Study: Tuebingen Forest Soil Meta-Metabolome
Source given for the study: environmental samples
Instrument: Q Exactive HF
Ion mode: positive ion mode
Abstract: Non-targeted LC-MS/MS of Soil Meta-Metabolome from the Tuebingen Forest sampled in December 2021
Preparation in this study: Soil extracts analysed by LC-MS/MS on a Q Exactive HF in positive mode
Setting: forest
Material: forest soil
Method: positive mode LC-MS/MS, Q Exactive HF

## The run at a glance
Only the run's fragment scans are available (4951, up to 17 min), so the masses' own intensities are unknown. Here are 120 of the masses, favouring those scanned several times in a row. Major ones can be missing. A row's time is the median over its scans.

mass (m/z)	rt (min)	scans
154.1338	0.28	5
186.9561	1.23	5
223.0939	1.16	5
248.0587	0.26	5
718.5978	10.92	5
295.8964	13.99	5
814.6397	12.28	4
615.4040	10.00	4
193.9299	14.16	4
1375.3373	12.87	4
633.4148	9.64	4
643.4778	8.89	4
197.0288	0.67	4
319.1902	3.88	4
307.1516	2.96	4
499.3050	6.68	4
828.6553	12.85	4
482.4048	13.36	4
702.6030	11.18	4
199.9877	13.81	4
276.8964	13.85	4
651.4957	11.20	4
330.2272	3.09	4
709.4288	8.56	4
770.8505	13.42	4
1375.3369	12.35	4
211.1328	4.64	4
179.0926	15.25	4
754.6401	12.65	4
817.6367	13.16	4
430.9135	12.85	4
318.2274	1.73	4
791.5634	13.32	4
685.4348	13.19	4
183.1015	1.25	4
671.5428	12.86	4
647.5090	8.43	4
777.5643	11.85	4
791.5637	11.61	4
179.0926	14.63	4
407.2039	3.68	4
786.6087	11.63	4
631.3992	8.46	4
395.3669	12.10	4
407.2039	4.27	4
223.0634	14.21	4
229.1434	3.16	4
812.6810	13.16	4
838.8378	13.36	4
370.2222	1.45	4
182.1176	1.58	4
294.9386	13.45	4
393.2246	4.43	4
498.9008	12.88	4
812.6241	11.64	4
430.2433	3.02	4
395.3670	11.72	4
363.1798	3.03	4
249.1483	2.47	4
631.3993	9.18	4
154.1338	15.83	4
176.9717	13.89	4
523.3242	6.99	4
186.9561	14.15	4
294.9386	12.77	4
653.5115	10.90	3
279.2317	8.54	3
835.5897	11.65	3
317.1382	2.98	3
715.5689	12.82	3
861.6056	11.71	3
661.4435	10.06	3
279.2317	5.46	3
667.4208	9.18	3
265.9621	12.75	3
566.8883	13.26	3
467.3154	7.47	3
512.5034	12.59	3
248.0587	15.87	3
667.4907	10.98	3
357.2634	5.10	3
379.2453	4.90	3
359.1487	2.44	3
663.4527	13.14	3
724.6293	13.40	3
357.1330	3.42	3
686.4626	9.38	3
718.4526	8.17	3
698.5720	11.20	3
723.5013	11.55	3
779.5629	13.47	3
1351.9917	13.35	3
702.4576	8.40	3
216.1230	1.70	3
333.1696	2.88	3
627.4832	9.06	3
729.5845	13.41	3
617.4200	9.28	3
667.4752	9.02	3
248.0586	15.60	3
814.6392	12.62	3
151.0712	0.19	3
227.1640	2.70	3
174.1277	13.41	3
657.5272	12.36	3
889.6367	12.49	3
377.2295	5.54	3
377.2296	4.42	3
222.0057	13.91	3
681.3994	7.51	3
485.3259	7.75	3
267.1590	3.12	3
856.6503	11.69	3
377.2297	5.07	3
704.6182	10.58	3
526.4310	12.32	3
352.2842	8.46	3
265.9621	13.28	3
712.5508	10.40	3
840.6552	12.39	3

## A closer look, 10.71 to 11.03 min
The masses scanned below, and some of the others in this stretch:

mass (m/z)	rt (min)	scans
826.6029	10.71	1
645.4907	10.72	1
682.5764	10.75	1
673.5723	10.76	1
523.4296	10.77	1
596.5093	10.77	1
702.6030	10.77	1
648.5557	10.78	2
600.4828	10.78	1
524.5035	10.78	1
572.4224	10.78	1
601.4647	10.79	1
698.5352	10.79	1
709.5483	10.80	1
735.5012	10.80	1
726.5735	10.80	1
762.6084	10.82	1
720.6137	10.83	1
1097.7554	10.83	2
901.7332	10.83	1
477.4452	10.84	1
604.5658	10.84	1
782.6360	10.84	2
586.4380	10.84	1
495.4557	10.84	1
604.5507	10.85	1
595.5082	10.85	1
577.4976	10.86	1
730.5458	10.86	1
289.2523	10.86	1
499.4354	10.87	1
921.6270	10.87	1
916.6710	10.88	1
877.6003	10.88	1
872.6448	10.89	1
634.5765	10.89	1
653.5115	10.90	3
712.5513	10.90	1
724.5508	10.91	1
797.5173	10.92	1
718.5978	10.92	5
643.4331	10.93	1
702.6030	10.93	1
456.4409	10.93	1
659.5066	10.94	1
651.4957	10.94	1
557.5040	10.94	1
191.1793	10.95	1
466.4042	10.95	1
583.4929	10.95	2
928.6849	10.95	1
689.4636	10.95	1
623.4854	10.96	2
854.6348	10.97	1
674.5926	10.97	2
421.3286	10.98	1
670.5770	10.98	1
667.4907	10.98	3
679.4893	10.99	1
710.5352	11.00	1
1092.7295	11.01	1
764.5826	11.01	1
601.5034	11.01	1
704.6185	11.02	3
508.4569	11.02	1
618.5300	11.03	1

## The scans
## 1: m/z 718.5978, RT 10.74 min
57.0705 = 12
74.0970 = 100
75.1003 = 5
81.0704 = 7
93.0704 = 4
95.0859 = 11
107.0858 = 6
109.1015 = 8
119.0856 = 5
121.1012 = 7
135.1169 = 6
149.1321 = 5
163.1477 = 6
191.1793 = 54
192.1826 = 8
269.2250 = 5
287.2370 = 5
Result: Ion formula probably C44H80NO6+. Confidence 0.59.
Peaks: 287.2370: C20H31O+ | 191.1793: C14H23+ | 163.1477: C12H19+ | 149.1321: C11H17+ | 119.0856: C9H11+ | 109.1015: C8H13+ | 107.0858: C8H11+ | 95.0859: C7H11+ | 93.0704: C7H9+ | 81.0704: C6H9+ | 57.0705: C4H9+

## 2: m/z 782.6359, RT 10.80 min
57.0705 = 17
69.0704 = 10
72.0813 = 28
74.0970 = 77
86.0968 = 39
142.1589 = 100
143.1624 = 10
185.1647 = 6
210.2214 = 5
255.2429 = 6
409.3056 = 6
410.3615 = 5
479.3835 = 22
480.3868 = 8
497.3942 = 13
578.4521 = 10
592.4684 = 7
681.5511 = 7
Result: By mass alone: 142.1589 C9H20N+, 86.0968 C5H12N+, 74.0970 C4H12N+, 72.0813 C4H10N+, 69.0704 C5H9+. Possible markers: 86.0968 (leucine or isoleucine immonium).

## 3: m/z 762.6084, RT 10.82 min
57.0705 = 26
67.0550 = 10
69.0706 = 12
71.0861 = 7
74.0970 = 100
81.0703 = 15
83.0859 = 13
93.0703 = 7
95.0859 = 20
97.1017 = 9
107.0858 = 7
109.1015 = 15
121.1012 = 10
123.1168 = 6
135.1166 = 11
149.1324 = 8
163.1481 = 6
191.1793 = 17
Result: By mass alone: 163.1481 C12H19+, 149.1324 C11H17+, 109.1015 C8H13+, 107.0858 C8H11+, 97.1017 C7H13+, 95.0859 C7H11+, 93.0703 C7H9+, 83.0859 C6H11+, 81.0703 C6H9+, 74.0970 C4H12N+, 71.0861 C5H11+.

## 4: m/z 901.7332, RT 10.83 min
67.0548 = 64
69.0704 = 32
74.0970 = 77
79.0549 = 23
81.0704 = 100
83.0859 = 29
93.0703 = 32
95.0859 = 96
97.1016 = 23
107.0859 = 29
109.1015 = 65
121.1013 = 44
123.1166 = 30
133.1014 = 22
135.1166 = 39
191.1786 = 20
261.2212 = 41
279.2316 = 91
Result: By mass alone: 109.1015 C8H13+, 107.0859 C8H11+, 97.1016 C7H13+, 95.0859 C7H11+, 93.0703 C7H9+, 83.0859 C6H11+, 81.0704 C6H9+, 69.0704 C5H9+.

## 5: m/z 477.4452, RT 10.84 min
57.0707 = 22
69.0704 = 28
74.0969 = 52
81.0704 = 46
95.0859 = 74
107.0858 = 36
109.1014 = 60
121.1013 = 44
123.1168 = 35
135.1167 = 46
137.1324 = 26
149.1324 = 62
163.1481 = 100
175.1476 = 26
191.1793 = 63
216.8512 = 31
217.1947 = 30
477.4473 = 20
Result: By mass alone: 163.1481 C12H19+, 149.1324 C11H17+, 137.1324 C10H17+, 109.1014 C8H13+, 107.0858 C8H11+, 95.0859 C7H11+, 81.0704 C6H9+, 74.0969 C4H12N+.

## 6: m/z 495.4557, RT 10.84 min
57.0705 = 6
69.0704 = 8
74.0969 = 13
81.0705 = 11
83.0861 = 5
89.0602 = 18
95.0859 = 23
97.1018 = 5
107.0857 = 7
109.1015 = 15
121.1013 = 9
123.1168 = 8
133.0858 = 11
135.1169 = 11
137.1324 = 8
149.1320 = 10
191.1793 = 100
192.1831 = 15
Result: By mass alone: 137.1324 C10H17+, 109.1015 C8H13+, 107.0857 C8H11+, 97.1018 C7H13+, 95.0859 C7H11+, 89.0602 C4H9O2+, 83.0861 C6H11+, 81.0705 C6H9+, 74.0969 C4H12N+, 69.0704 C5H9+. Possible markers: 89.0602 (polyethylene glycol unit).

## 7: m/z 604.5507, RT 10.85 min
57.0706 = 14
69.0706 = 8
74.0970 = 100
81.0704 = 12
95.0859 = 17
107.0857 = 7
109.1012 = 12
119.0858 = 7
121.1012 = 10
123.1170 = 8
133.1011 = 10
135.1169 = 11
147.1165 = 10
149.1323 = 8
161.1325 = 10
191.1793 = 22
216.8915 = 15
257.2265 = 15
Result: Tentative formulas, best first: C35H74NO6+, score 0.71. If C35H74NO6+: assigned ions: 257.2265 C19H29+, 191.1793 C14H23+, 161.1325 C12H17+, 149.1323 C11H17+, 119.0858 C9H11+, 109.1012 C8H13+, 107.0857 C8H11+, 95.0859 C7H11+, 81.0704 C6H9+, 69.0706 C5H9+, 57.0706 C4H9+.

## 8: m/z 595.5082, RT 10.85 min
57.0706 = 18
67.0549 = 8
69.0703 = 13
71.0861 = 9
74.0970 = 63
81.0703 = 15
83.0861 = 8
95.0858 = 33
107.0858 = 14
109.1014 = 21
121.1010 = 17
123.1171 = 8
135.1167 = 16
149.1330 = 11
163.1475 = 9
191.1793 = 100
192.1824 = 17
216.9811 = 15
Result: Ion formula probably C40H67O3+. Another ion of the same compound would help confirm this. Confidence 0.75.
Peaks: 191.1793: C14H23+ | 163.1475: C12H19+ | 149.1330: C11H17+ | 109.1014: C8H13+ | 107.0858: C8H11+ | 95.0858: C7H11+ | 83.0861: C6H11+ | 81.0703: C6H9+ | 71.0861: C5H11+ | 69.0703: C5H9+ | 67.0549: C5H7+ | 57.0706: C4H9+

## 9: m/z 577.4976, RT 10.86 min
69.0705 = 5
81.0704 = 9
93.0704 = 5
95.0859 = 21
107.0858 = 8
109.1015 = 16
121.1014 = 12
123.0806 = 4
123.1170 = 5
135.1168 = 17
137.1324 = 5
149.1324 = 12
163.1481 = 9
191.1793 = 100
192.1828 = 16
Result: Ion formula probably C40H65O2+. Confidence 0.76.
Peaks: 191.1793: C14H23+ | 163.1481: C12H19+ | 149.1324: C11H17+ | 137.1324: C10H17+ | 123.0806: C8H11O+ | 109.1015: C8H13+ | 107.0858: C8H11+ | 95.0859: C7H11+ | 93.0704: C7H9+ | 81.0704: C6H9+ | 69.0705: C5H9+

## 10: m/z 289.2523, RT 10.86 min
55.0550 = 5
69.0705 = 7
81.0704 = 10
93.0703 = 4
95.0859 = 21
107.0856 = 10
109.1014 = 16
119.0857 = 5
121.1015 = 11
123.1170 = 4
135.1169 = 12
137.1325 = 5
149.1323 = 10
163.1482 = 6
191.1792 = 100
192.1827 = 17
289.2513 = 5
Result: Composition C20H33O+; not identified further. Confidence 1.00.
Peaks: 289.2513: C20H33O+ (precursor) | 191.1792: C14H23+ | 163.1482: C12H19+ | 149.1323: C11H17+ | 137.1325: C10H17+ | 119.0857: C9H11+ | 109.1014: C8H13+ | 107.0856: C8H11+ | 95.0859: C7H11+ | 93.0703: C7H9+ | 81.0704: C6H9+ | 69.0705: C5H9+ | 55.0550: C4H7+

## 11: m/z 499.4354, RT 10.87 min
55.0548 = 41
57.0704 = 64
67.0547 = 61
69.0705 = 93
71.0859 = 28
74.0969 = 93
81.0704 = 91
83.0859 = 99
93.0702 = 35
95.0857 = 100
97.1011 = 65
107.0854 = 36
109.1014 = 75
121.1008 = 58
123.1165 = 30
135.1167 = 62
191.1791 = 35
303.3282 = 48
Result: Likely formula C30H58O5 ([M+H]+, ion C30H59O5+). Confidence 0.95.
Peaks: 191.1791: C14H23+ | 109.1014: C8H13+ | 107.0854: C8H11+ | 97.1011: C7H13+ | 95.0857: C7H11+ | 93.0702: C7H9+ | 83.0859: C6H11+ | 81.0704: C6H9+ | 71.0859: C5H11+ | 69.0705: C5H9+ | 67.0547: C5H7+ | 57.0704: C4H9+ | 55.0548: C4H7+

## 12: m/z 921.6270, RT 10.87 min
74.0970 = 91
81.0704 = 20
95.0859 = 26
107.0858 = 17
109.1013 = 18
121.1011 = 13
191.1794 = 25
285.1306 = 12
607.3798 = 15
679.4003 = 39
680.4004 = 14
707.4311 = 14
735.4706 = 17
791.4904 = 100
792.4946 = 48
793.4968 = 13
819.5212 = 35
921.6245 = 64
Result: By mass alone: 109.1013 C8H13+, 107.0858 C8H11+, 95.0859 C7H11+, 81.0704 C6H9+, 74.0970 C4H12N+.

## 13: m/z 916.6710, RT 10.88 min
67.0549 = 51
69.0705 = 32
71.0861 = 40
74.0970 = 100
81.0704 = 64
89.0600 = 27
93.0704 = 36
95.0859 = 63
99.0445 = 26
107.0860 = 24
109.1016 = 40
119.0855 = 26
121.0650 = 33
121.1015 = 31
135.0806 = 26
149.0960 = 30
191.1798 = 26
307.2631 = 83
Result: By mass alone: 135.0806 C9H11O+, 121.0650 C8H9O+, 119.0855 C9H11+, 109.1016 C8H13+, 107.0860 C8H11+, 99.0445 C5H7O2+, 95.0859 C7H11+, 93.0704 C7H9+, 89.0600 C4H9O2+, 81.0704 C6H9+, 74.0970 C4H12N+. Possible markers: 89.0600 (polyethylene glycol unit).

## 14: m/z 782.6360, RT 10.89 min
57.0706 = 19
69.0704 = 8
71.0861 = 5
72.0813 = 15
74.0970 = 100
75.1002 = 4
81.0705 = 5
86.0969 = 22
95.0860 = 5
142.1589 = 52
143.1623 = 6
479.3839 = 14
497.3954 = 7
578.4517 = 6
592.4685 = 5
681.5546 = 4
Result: By mass alone: 142.1589 C9H20N+, 86.0969 C5H12N+, 74.0970 C4H12N+, 72.0813 C4H10N+, 69.0704 C5H9+. Possible markers: 86.0969 (leucine or isoleucine immonium).

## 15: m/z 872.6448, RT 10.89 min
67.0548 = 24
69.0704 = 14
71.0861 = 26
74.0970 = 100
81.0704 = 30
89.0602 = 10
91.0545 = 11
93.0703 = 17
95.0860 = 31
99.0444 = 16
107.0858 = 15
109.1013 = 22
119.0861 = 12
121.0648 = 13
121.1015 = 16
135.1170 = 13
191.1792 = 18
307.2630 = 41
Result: By mass alone: 121.0648 C8H9O+, 119.0861 C9H11+, 109.1013 C8H13+, 107.0858 C8H11+, 99.0444 C5H7O2+, 95.0860 C7H11+, 93.0703 C7H9+, 91.0545 C7H7+, 89.0602 C4H9O2+, 81.0704 C6H9+, 74.0970 C4H12N+, 69.0704 C5H9+.

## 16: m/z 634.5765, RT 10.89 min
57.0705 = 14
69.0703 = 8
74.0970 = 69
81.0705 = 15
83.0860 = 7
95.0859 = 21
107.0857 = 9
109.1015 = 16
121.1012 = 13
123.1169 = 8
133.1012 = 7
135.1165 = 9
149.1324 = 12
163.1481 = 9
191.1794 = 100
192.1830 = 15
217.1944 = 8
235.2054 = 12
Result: Ion formula probably C40H76NO4+. Confidence 0.57.
Peaks: 235.2054: C16H27O+ | 217.1944: C16H25+ | 191.1794: C14H23+ | 163.1481: C12H19+ | 149.1324: C11H17+ | 109.1015: C8H13+ | 107.0857: C8H11+ | 95.0859: C7H11+ | 83.0860: C6H11+ | 81.0705: C6H9+ | 74.0970: C4H12N+ | 69.0703: C5H9+ | 57.0705: C4H9+

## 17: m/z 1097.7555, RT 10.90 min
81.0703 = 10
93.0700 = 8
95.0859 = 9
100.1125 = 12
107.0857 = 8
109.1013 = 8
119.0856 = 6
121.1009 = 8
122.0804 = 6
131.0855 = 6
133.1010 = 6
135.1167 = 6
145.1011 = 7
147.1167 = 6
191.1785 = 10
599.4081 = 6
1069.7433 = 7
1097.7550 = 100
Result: Ion formula probably C57H102N8NaO11+. Another ion of the same compound would help confirm this. Confidence 0.52.
Peaks: 1097.7550: C57H102N8NaO11+ (precursor) | 122.0804: C4H12NO3+ | 119.0856: C9H11+ | 109.1013: C8H13+ | 107.0857: C8H11+ | 100.1125: C6H14N+ | 95.0859: C7H11+ | 93.0700: C7H9+ | 81.0703: C6H9+

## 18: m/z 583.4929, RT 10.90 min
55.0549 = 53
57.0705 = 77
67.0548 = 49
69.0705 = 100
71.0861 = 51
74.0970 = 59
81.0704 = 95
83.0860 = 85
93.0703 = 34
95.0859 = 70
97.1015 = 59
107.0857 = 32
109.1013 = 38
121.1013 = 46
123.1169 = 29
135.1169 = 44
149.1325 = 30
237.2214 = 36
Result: By mass alone: 149.1325 C11H17+, 109.1013 C8H13+, 107.0857 C8H11+, 97.1015 C7H13+, 95.0859 C7H11+, 93.0703 C7H9+, 83.0860 C6H11+, 81.0704 C6H9+.

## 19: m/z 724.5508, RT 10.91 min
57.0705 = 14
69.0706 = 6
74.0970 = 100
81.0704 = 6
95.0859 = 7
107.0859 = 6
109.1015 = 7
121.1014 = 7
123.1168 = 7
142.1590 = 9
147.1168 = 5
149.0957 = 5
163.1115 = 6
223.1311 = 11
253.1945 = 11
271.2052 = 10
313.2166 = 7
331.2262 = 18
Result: Tentative formulas, best first: C45H74NO6+, score 0.65. If C45H74NO6+: assigned ions: 331.2262 C21H31O3+, 313.2166 C21H29O2+, 271.2052 C19H27O+, 253.1945 C19H25+, 163.1115 C11H15O+, 109.1015 C8H13+, 107.0859 C8H11+, 95.0859 C7H11+, 81.0704 C6H9+, 69.0706 C5H9+, 57.0705 C4H9+.

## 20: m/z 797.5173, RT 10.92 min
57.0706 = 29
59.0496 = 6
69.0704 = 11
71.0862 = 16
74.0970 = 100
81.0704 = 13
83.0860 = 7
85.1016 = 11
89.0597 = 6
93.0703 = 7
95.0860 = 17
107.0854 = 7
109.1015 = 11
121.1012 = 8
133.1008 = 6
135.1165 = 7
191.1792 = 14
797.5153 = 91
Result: By mass alone: 109.1015 C8H13+, 107.0854 C8H11+, 95.0860 C7H11+, 93.0703 C7H9+, 89.0597 C4H9O2+, 85.1016 C6H13+, 83.0860 C6H11+, 81.0704 C6H9+, 69.0704 C5H9+, 59.0496 C3H7O+.

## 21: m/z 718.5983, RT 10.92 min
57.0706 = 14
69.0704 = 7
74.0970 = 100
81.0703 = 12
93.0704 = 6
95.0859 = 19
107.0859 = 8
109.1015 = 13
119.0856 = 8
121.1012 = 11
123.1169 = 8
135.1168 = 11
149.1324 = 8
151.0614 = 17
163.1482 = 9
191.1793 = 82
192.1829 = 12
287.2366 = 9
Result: Ion formula probably C44H80NO6+. Confidence 0.59.
Peaks: 287.2366: C20H31O+ | 191.1793: C14H23+ | 163.1482: C12H19+ | 149.1324: C11H17+ | 119.0856: C9H11+ | 109.1015: C8H13+ | 107.0859: C8H11+ | 95.0859: C7H11+ | 93.0704: C7H9+ | 81.0703: C6H9+ | 69.0704: C5H9+ | 57.0706: C4H9+

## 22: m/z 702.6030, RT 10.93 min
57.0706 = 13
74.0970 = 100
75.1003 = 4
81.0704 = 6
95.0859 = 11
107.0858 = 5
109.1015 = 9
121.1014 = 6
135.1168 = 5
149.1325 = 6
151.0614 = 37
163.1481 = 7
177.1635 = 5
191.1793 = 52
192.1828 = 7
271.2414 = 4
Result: Ion formula probably C44H80NO5+. Confidence 0.82.
Peaks: 191.1793: C14H23+ | 177.1635: C13H21+ | 163.1481: C12H19+ | 149.1325: C11H17+ | 109.1015: C8H13+ | 107.0858: C8H11+ | 95.0859: C7H11+ | 81.0704: C6H9+ | 57.0706: C4H9+

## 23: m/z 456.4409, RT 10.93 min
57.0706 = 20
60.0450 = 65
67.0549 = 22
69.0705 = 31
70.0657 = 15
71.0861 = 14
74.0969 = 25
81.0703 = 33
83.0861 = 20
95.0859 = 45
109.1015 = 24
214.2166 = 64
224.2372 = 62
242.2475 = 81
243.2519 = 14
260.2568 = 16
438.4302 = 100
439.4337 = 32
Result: Likely the lipid Cer 28:0;O2 (C28H57NO3, [M+H]+). Confidence 0.84.
Peaks: 438.4302: C28H56NO2+ | 242.2475: C15H32NO+ | 224.2372: C15H30N+ | 214.2166: C13H28NO+ | 109.1015: C8H13+ | 95.0859: C7H11+ | 83.0861: C6H11+ | 81.0703: C6H9+ | 74.0969: C4H12N+ | 71.0861: C5H11+ | 70.0657: C4H8N+ | 69.0705: C5H9+ | 67.0549: C5H7+ | 60.0450: C2H6NO+ | 57.0706: C4H9+

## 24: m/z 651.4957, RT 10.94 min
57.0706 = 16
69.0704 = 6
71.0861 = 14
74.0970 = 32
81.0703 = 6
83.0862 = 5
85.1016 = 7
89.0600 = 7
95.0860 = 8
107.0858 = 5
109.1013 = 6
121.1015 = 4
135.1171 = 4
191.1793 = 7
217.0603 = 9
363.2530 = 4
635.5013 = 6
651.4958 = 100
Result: Composition C40H68NaO5+; not identified further. Confidence 0.94.
Peaks: 651.4958: C40H68NaO5+ (precursor) | 363.2530: C22H35O4+ | 191.1793: C14H23+ | 109.1013: C8H13+ | 107.0858: C8H11+ | 95.0860: C7H11+ | 85.1016: C6H13+ | 83.0862: C6H11+ | 81.0703: C6H9+ | 71.0861: C5H11+ | 69.0704: C5H9+ | 57.0706: C4H9+

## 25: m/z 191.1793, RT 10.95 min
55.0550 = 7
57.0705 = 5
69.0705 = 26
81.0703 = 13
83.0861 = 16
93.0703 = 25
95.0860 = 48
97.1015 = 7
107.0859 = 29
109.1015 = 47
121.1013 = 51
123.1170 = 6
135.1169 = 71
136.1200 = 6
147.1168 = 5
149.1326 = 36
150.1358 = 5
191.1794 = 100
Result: Composition C14H23+; not identified further. Confidence 1.00.
Peaks: 191.1794: C14H23+ (precursor) | 149.1326: C11H17+ | 109.1015: C8H13+ | 107.0859: C8H11+ | 97.1015: C7H13+ | 95.0860: C7H11+ | 93.0703: C7H9+ | 83.0861: C6H11+ | 81.0703: C6H9+ | 69.0705: C5H9+ | 57.0705: C4H9+ | 55.0550: C4H7+

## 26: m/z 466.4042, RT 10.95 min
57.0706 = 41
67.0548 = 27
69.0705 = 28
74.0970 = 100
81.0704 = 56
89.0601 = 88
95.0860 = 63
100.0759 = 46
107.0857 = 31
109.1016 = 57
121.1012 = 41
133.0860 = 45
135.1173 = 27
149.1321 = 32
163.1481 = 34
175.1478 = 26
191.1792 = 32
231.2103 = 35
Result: Ion formula probably C32H52NO+. Another ion of the same compound would help confirm this. Confidence 0.78.
Peaks: 231.2103: C17H27+ | 191.1792: C14H23+ | 175.1478: C13H19+ | 163.1481: C12H19+ | 149.1321: C11H17+ | 109.1016: C8H13+ | 107.0857: C8H11+ | 100.0759: C5H10NO+ | 95.0860: C7H11+ | 81.0704: C6H9+ | 74.0970: C4H12N+ | 69.0705: C5H9+ | 67.0548: C5H7+ | 57.0706: C4H9+

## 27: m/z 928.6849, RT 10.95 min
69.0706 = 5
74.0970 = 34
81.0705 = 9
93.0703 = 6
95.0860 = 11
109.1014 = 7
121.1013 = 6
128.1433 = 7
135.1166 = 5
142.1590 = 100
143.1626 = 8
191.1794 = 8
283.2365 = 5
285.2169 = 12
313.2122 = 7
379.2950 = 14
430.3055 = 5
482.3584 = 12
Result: By mass alone: 142.1590 C9H20N+, 128.1433 C8H18N+, 109.1014 C8H13+, 95.0860 C7H11+, 93.0703 C7H9+.

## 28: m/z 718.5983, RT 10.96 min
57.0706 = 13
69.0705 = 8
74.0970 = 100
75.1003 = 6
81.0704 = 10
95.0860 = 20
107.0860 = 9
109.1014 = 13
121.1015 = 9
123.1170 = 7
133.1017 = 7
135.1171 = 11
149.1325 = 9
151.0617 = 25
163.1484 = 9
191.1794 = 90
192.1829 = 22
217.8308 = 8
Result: Ion formula probably C44H80NO6+. Confidence 0.59.
Peaks: 191.1794: C14H23+ | 163.1484: C12H19+ | 149.1325: C11H17+ | 109.1014: C8H13+ | 107.0860: C8H11+ | 95.0860: C7H11+ | 81.0704: C6H9+ | 69.0705: C5H9+ | 57.0706: C4H9+

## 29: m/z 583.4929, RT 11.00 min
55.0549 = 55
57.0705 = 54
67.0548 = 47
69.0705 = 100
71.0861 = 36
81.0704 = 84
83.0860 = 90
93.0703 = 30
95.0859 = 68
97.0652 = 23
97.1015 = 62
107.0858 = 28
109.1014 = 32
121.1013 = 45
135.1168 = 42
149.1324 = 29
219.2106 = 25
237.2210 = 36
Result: Composition C35H67O6+; not identified further. Another ion of the same compound would help confirm this. Confidence 0.96.
Peaks: 237.2210: C16H29O+ | 219.2106: C16H27+ | 149.1324: C11H17+ | 109.1014: C8H13+ | 107.0858: C8H11+ | 97.1015: C7H13+ | 97.0652: C6H9O+ | 95.0859: C7H11+ | 93.0703: C7H9+ | 83.0860: C6H11+ | 81.0704: C6H9+ | 71.0861: C5H11+ | 69.0705: C5H9+ | 67.0548: C5H7+ | 57.0705: C4H9+ | 55.0549: C4H7+

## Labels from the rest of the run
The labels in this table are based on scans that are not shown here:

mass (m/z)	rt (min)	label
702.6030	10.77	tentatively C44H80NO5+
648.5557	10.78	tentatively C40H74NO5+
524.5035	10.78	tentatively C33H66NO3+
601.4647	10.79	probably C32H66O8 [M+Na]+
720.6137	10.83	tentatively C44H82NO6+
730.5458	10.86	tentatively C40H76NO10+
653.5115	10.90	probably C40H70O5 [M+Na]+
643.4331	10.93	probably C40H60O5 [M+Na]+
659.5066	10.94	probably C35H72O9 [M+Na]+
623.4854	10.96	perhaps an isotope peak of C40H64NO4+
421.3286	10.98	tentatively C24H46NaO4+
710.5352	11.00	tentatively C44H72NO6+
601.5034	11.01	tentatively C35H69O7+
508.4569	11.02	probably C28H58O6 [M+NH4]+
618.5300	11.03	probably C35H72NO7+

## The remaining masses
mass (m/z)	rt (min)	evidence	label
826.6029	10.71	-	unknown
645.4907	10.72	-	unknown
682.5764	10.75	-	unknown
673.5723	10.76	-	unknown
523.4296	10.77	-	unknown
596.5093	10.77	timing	probably [M+NH4]+ of the molecule that gives 601.4647 (C32H66O8)
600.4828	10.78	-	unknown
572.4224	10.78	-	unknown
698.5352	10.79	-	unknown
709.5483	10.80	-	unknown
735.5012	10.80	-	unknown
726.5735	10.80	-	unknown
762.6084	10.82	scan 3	unknown
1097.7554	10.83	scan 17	tentatively C57H102N8NaO11+
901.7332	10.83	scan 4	unknown
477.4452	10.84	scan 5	unknown
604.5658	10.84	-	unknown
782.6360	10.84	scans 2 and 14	unknown
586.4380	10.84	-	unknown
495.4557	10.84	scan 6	unknown
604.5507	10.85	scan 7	unknown
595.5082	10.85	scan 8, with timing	probably [M+H-2H2O]+ of the molecule that gives 653.5115 (C40H70O5)
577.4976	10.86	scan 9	tentatively C40H65O2+
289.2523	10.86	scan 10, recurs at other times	C20H33O+ (perhaps background, or a peak's tail)
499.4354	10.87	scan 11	probably C30H58O5 [M+H]+
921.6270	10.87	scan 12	unknown
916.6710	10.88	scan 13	unknown
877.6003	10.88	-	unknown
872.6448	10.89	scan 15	unknown
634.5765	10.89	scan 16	tentatively C40H76NO4+
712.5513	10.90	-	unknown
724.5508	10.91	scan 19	unknown
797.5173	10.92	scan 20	unknown
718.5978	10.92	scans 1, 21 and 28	tentatively C44H80NO6+
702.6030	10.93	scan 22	tentatively C44H80NO5+
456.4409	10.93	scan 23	likely Cer 28:0;O2, C28H57NO3 [M+H]+
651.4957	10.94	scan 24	C40H68NaO5+
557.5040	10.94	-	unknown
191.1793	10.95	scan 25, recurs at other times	C14H23+ (perhaps background, or a peak's tail)
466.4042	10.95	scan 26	tentatively C32H52NO+
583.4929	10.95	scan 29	probably C35H67O6+
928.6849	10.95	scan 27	unknown
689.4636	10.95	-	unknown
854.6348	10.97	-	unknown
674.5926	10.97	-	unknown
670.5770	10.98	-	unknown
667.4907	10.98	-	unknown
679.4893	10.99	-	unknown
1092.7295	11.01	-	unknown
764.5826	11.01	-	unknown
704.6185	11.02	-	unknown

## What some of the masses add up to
- At 10.79 min, 2 masses probably come from one molecule, C32H66O8: 601.4647 [M+Na]+ and 596.5093 [M+NH4]+.
- At 10.90 min, 2 masses probably come from one molecule, C40H70O5: 653.5115 [M+Na]+ and 595.5082 [M+H-2H2O]+.